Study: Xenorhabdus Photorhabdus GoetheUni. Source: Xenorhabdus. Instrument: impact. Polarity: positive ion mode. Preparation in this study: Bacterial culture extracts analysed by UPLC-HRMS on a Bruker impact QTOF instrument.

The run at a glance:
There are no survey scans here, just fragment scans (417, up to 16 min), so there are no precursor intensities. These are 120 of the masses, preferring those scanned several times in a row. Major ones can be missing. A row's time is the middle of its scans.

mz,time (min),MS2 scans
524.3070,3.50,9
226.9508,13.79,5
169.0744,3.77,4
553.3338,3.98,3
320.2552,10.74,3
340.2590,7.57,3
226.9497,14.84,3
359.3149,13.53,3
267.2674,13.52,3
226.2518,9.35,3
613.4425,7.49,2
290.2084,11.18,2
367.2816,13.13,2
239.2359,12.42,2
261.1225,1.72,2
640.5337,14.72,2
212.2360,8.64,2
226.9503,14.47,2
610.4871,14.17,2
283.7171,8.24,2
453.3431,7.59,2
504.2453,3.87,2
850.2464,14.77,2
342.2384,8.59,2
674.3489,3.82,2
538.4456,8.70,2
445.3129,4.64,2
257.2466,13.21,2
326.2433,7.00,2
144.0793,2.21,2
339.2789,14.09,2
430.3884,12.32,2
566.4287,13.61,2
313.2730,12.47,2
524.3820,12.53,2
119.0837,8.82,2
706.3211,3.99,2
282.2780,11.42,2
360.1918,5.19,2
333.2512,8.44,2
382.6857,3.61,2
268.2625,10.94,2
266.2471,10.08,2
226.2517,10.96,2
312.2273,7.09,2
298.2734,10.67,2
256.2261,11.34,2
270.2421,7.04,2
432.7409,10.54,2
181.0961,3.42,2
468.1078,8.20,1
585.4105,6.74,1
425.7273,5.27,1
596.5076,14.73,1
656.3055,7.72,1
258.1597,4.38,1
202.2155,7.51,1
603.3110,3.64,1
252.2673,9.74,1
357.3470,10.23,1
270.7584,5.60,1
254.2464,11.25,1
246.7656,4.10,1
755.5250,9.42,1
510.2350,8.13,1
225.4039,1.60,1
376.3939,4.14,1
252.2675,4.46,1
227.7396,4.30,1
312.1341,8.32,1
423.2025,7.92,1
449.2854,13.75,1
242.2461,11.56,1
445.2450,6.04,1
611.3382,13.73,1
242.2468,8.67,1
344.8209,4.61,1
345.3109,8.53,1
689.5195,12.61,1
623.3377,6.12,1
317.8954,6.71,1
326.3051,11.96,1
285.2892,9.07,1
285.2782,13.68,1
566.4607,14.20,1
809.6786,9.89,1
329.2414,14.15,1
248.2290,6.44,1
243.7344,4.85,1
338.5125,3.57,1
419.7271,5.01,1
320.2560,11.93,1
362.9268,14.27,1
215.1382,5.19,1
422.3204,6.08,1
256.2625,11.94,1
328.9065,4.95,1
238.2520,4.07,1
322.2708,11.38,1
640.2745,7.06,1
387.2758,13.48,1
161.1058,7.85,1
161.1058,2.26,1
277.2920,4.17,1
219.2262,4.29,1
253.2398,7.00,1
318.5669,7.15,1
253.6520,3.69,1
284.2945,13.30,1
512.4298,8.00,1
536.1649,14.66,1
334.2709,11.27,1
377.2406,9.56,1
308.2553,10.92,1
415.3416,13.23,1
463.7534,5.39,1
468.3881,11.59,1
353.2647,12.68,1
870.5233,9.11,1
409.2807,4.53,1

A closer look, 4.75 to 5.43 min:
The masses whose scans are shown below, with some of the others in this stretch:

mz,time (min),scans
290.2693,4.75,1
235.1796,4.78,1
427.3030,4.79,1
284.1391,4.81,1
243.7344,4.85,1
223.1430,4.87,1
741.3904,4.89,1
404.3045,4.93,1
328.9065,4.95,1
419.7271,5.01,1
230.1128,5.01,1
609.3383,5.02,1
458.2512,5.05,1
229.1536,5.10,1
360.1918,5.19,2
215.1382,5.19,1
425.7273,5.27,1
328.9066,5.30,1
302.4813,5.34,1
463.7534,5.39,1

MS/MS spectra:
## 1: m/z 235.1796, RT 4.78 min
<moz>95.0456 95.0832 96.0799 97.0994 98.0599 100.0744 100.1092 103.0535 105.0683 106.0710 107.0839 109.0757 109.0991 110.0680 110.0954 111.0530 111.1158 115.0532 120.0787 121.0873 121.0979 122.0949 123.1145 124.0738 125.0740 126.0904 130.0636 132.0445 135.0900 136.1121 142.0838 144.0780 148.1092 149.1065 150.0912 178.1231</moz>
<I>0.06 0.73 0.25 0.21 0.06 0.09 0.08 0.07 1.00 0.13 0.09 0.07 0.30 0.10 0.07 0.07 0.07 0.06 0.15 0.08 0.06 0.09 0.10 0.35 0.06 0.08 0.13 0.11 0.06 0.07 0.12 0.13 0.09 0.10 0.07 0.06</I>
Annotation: Low-mass fragments fit 136.1121 C9H14N+, 111.1158 C8H15+, 109.0757 C6H9N2+, 97.0994 C7H13+. Formula candidates: C14H23N2O+, score 0.39.

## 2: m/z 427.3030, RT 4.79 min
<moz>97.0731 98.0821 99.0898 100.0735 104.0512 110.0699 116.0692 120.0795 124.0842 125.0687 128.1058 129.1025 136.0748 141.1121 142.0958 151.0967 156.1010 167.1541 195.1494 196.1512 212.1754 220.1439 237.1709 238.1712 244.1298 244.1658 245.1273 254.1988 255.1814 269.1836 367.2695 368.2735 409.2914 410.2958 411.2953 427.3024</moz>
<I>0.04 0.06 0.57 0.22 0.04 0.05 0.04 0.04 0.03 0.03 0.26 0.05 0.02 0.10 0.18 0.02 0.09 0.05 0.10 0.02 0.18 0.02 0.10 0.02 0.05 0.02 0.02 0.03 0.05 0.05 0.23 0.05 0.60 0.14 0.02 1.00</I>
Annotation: Likely leupeptin, CC(=O)NC(CC(C)C)C(=O)NC(CC(C)C)C(=O)NC(C=O)CCCNC(=N)N or a close isomer (C20H38N6O4, [M+H]+). Likely class: Carboxylic acids and derivatives.
Fragment ions:
99.0898 = C5H11N2+
110.0699 = C5H8N3+
116.0692 = C5H10NO2+
120.0795 = C8H10N+
124.0842 = C6H10N3+
125.0687 = C6H9N2O+
128.1058 = C7H14NO+
129.1025 = C6H13N2O+
141.1121 = C6H13N4+
142.0958 = C6H12N3O+
156.1010 = C8H14NO2+
167.1541 = C10H19N2+
195.1494 = C11H19N2O+
237.1709 = C12H21N4O+ loss of C8H18N2O3
269.1836 = C14H25N2O3+ loss of C6H14N4O
367.2695 = C19H35N4O3+ loss of CH4N2O
409.2914 = C20H37N6O3+ loss of H2O
427.3024 = C20H39N6O4+ precursor
Candidates for C20H38N6O4 [M+H]+, with the chance of each:
0.24 leupeptin, CC(=O)NC(CC(C)C)C(=O)NC(CC(C)C)C(=O)NC(C=O)CCCNC(=N)N
0.03 Acetyl-leucyl-isoleucyl-argininal, CCC(C)C(NC(=O)C(CC(C)C)NC(C)=O)C(=O)NC(C=O)CCCNC(=N)N
0.73 other

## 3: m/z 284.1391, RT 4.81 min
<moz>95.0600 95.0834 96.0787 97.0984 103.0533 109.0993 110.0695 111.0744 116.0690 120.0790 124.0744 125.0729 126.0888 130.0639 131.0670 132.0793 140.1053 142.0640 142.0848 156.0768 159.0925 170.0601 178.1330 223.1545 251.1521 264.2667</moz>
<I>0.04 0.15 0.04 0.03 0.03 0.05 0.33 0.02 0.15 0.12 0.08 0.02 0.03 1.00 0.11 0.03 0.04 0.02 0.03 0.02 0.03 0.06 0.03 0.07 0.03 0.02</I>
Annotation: Likely cyclo(L-Trp-L-Pro), O=C1NC(Cc2c[nH]c3ccccc23)C(=O)N2CCCC12 or a close isomer (C16H17N3O2, [M+H]+).
Fragment ions:
95.0834 = C7H11+ loss of C9H7N3O2
96.0787 = C6H10N+ loss of C10H8N2O2
109.0993 = C8H13+ loss of C8H5N3O2
110.0695 = C5H8N3+ loss of C11H10O2
116.0690 = C5H10NO2+ loss of C11H8N2
120.0790 = C8H10N+ loss of C8H8N2O2
124.0744 = C7H10NO+ loss of C9H8N2O
130.0639 = C9H8N+ loss of C7H10N2O2
170.0601 = C11H8NO+ loss of C5H10N2O

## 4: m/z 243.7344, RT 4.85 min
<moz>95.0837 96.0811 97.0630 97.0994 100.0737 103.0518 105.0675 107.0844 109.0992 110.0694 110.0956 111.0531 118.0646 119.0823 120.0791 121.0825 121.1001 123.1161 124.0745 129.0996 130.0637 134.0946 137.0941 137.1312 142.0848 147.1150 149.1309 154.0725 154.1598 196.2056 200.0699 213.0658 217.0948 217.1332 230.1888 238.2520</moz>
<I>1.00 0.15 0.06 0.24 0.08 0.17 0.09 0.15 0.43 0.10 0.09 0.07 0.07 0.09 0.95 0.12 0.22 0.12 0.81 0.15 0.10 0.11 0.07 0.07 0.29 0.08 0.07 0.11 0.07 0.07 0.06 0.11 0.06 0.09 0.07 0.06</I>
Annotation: No confident match or formula.

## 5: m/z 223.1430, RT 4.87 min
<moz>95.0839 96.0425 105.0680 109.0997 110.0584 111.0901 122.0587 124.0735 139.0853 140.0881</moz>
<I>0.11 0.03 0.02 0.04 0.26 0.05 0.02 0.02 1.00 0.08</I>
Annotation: The ion is C12H19N2O2+.
Fragment ions:
95.0839 = C7H11+ loss of C5H8N2O2
110.0584 = C6H8NO+ loss of C6H11NO
111.0901 = C6H11N2+ loss of C6H8O2
139.0853 = C7H11N2O+ loss of C5H8O

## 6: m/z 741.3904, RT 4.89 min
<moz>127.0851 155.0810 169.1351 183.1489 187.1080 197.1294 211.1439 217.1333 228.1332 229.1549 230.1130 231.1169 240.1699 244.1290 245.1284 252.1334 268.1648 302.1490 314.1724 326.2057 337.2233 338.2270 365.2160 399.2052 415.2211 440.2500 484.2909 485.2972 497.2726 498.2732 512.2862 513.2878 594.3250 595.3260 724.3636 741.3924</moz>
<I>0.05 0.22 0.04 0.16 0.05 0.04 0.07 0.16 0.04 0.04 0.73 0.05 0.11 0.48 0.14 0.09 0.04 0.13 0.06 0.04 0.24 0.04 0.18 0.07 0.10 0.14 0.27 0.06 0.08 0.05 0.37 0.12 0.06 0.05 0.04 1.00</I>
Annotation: Tentatively CCC(C)C(NC(=O)C1CCCN1C(=O)CNC(=O)C1CCCN1C(=O)C(N)Cc1ccccc1)C(=O)N1CCCC1C(=O)NC(CC(N)=O)C(=O)O or a related isomer (C36H52N8O9, [M+H]+).
Fragment ions:
127.0851 = C6H11N2O+
155.0810 = C7H11N2O2+
183.1489 = C10H19N2O+
197.1294 = C15H17+
217.1333 = C13H17N2O+
228.1332 = C10H18N3O3+
724.3636 = C36H50N7O9+ loss of NH3
741.3924 = C36H53N8O9+ precursor
Candidates for C36H52N8O9 [M+H]+, with the chance of each:
0.15 CCC(C)C(NC(=O)C1CCCN1C(=O)CNC(=O)C1CCCN1C(=O)C(N)Cc1ccccc1)C(=O)N1CCCC1C(=O)NC(CC(N)=O)C(=O)O
0.85 other

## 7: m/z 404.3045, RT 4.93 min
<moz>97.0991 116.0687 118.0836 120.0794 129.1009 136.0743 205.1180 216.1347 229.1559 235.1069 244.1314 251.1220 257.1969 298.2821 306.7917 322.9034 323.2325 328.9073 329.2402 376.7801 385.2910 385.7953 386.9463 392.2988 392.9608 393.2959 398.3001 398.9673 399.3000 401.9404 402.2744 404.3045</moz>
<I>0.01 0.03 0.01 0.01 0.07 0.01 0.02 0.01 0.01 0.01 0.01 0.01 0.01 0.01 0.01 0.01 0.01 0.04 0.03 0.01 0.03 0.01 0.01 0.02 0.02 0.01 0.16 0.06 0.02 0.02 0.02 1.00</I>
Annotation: Low-mass fragments fit 118.0836 C5H12NO2+, 116.0687 C5H10NO2+, 97.0991 C7H13+.

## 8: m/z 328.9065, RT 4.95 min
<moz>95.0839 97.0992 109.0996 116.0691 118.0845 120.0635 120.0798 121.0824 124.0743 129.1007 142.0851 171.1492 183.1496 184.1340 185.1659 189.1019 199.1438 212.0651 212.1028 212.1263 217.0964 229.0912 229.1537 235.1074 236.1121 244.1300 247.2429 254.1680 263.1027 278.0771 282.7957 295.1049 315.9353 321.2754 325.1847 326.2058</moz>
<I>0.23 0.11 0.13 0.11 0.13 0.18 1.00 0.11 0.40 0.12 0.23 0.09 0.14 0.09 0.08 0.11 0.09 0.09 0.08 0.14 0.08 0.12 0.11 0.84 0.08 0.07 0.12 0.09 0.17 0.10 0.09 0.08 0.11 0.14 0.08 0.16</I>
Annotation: Low-mass fragments fit 120.0635 C4H10NO3+, 118.0845 C5H12NO2+, 116.0691 C5H10NO2+, 97.0992 C7H13+.

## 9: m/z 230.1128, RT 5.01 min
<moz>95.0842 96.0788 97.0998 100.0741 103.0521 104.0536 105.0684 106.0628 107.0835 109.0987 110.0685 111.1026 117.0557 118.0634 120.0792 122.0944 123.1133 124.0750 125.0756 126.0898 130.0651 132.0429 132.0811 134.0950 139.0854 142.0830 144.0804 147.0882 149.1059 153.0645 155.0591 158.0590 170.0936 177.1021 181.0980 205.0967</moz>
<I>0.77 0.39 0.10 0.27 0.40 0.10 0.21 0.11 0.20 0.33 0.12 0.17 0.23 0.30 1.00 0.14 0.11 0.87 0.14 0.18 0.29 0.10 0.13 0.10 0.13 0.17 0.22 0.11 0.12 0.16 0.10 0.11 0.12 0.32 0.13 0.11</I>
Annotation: Low-mass fragments fit 97.0998 C7H13+. Formula candidates: C9H16N3O4+, score 0.39.

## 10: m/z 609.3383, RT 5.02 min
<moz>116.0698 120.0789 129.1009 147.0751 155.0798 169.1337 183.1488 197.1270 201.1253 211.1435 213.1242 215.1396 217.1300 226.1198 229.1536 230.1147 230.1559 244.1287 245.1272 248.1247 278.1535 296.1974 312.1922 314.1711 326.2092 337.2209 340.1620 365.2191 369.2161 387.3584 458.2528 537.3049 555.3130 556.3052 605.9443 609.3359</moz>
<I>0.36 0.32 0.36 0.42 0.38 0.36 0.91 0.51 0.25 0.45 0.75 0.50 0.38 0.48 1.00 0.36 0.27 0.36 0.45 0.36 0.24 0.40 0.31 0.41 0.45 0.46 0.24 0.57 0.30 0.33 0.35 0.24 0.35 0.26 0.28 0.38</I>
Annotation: Low-mass fragments fit 169.1337 C9H17N2O+, 116.0698 C5H10NO2+.

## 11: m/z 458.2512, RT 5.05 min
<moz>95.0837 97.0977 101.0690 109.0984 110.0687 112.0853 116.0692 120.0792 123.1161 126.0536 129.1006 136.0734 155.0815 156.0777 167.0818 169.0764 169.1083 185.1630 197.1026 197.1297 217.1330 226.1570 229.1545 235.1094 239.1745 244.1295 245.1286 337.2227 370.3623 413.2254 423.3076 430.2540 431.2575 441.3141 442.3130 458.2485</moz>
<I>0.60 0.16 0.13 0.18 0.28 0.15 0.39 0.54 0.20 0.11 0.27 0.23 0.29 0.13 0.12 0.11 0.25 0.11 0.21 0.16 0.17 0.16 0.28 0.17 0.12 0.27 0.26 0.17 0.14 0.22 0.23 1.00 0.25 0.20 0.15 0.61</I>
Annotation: Tentative composition C22H32N7O4+. This scan alone may not settle the call.
Fragment ions:
95.0837 = C7H11+
101.0690 = C4H9N2O+
109.0984 = C8H13+
110.0687 = C5H8N3+
112.0853 = C5H10N3+
116.0692 = C5H10NO2+
120.0792 = C8H10N+
123.1161 = C9H15+
126.0536 = C6H8NO2+
129.1006 = C6H13N2O+
136.0734 = C8H10NO+
155.0815 = C7H11N2O2+
156.0777 = C11H10N+
185.1630 = C10H21N2O+
197.1026 = C8H13N4O2+
197.1297 = C15H17+
217.1330 = C13H17N2O+
226.1570 = C16H20N+
235.1094 = C17H15O+
413.2254 = C21H29N6O3+ loss of CH3NO
430.2540 = C21H32N7O3+ loss of CO
458.2485 = C22H32N7O4+ precursor

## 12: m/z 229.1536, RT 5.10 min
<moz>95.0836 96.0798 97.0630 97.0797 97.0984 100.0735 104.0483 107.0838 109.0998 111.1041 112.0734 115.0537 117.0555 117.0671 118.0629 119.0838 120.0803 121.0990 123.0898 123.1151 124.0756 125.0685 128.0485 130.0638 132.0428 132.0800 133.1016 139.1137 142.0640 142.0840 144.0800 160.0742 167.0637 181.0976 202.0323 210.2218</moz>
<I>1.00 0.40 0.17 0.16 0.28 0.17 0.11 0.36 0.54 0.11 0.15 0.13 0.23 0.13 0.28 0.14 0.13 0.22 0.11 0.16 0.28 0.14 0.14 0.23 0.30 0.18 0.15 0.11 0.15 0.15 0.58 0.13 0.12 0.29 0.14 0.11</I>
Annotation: Tentative composition C11H21N2O3+. May be an in-source fragment.
Fragment ions:
95.0836 = C7H11+ loss of C4H10N2O3
96.0798 = C6H10N+ loss of C5H11NO3
97.0630 = C6H9O+ loss of C5H12N2O2
100.0735 = C5H10NO+ loss of C6H11NO2
104.0483 = C7H6N+
107.0838 = C8H11+ loss of C3H10N2O3
109.0998 = C8H13+ loss of C3H8N2O3
112.0734 = C6H10NO+ loss of C5H11NO2
115.0537 = C9H7+
117.0671 = C9H9+
118.0629 = C8H8N+
119.0838 = C9H11+
120.0803 = C8H10N+
121.0990 = C9H13+ loss of C2H8N2O3
123.0898 = C7H11N2+ loss of C4H10O3
123.1151 = C9H15+ loss of C2H6N2O3
124.0756 = C7H10NO+ loss of C4H11NO2
125.0685 = C6H9N2O+ loss of C5H12O2
130.0638 = C9H8N+
132.0800 = C9H10N+
133.1016 = C10H13+
142.0840 = C7H12NO2+ loss of C4H9NO
144.0800 = C10H10N+

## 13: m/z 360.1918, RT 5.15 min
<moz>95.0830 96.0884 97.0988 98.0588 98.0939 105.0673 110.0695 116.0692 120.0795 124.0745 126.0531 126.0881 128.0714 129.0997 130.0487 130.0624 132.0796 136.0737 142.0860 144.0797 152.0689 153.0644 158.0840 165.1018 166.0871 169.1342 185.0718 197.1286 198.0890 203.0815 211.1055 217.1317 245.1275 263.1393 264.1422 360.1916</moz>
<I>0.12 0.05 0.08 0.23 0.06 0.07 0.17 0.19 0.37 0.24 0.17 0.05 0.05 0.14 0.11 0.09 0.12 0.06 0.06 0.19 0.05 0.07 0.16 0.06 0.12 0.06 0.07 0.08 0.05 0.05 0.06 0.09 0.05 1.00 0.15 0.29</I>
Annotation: Tentative composition C19H26N3O4+. This scan alone may not settle the call.
Fragment ions:
95.0830 = C7H11+
97.0988 = C7H13+
98.0588 = C5H8NO+
98.0939 = C6H12N+
105.0673 = C8H9+
110.0695 = C5H8N3+
116.0692 = C5H10NO2+
120.0795 = C8H10N+
124.0745 = C7H10NO+
126.0531 = C6H8NO2+
129.0997 = C6H13N2O+
130.0487 = C5H8NO3+
130.0624 = C9H8N+
132.0796 = C9H10N+
136.0737 = C8H10NO+
142.0860 = C7H12NO2+
144.0797 = C10H10N+
152.0689 = C8H10NO2+
153.0644 = C7H9N2O2+
165.1018 = C9H13N2O+ loss of C10H13NO3
198.0890 = C13H12NO+ loss of C6H14N2O3
211.1055 = C10H15N2O3+ loss of C9H11NO
217.1317 = C13H17N2O+ loss of C6H9NO3
245.1275 = C14H17N2O2+ loss of C5H9NO2
360.1916 = C19H26N3O4+ precursor
Candidates for C19H25N3O4 [M+H]+, with the chance of each:
0.25 Pro-Pro-Phe, O=C(O)C(Cc1ccccc1)NC(=O)C1CCCN1C(=O)C1CCCN1
0.06 Pro-Phe-Pro, O=C(NC(Cc1ccccc1)C(=O)N1CCCC1C(=O)O)C1CCCN1
0.04 Phe-Pro-Pro, NC(Cc1ccccc1)C(=O)N1CCCC1C(=O)N1CCCC1C(=O)O
0.65 other

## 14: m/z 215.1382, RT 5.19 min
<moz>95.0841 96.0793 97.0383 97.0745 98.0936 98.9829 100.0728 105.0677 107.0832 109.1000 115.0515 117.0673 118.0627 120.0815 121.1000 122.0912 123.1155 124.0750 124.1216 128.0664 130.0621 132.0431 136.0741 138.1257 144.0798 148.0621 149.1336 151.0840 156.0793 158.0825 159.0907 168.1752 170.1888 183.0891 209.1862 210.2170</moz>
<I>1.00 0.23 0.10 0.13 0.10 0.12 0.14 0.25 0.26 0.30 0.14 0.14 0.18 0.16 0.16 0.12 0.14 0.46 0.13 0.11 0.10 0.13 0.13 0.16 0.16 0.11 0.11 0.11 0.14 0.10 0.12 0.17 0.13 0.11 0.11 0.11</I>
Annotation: Precursor loses C3H9NO2 to 124.0750. Formula candidates: C10H19N2O3+, score 0.48.

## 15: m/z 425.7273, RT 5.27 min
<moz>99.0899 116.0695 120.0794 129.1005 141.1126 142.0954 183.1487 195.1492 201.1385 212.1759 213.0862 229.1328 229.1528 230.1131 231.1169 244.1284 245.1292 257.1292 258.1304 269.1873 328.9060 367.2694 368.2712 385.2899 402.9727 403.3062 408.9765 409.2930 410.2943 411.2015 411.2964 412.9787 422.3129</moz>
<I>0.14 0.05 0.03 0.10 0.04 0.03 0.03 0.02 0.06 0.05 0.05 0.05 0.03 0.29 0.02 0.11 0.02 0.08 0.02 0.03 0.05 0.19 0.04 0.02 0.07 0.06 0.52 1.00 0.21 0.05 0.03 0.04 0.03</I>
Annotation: Low-mass fragments fit 116.0695 C5H10NO2+, 99.0899 C5H11N2+.

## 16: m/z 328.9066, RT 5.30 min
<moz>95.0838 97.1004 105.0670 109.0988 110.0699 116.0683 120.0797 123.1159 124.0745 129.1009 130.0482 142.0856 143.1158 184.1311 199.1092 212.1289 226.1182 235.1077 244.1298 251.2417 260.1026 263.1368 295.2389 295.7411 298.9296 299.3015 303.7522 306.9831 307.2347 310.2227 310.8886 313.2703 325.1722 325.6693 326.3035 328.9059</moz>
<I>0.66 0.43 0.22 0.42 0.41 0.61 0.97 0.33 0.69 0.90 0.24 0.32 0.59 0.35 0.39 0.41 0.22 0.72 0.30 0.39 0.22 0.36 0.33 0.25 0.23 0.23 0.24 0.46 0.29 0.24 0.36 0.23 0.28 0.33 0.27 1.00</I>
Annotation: Low-mass fragments fit 116.0683 C5H10NO2+, 97.1004 C7H13+.

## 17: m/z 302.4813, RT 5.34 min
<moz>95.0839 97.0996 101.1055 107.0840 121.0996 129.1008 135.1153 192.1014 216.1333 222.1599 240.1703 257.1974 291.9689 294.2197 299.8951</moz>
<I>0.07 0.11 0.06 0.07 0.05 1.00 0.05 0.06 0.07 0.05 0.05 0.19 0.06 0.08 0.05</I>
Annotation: Low-mass fragments fit 101.1055 C5H13N2+, 97.0996 C7H13+.

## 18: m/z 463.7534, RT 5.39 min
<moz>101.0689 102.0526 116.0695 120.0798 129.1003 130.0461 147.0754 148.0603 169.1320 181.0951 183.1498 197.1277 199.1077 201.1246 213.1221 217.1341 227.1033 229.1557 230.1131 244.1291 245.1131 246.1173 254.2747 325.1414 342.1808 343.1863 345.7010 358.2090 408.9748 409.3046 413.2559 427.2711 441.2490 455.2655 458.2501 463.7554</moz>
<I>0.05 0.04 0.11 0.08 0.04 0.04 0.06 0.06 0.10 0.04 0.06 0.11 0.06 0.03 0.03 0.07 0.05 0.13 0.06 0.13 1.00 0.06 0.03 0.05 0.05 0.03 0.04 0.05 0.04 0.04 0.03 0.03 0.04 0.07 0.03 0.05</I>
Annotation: Low-mass fragments fit 116.0695 C5H10NO2+, 101.0689 C4H9N2O+.

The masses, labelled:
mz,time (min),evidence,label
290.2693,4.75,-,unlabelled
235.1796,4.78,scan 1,unlabelled
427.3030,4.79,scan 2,"likely leupeptin or an isomer, C20H38N6O4 [M+H]+"
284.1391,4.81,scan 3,"likely cyclo(L-Trp-L-Pro) or an isomer, C16H17N3O2 [M+H]+"
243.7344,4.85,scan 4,unlabelled
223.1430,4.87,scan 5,C12H19N2O2+
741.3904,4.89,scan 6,"tentatively CCC(C)C(NC(=O)C1CCCN1C(=O)CNC(=O)C1CCCN1C(=O)C(N)Cc1ccccc1)C(=O)N1CCCC1C(=O)NC(CC(N)=O)C(=O)O or an isomer, C36H52N8O9 [M+H]+"
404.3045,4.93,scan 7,unlabelled
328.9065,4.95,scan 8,unlabelled
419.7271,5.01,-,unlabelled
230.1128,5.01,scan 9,unlabelled
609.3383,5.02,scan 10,unlabelled
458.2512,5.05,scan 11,tentatively C22H32N7O4+
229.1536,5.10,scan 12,tentatively C11H21N2O3+
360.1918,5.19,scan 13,tentatively C19H26N3O4+
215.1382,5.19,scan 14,unlabelled
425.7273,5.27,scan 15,unlabelled
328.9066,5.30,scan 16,unlabelled
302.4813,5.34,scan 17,unlabelled
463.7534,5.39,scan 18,unlabelled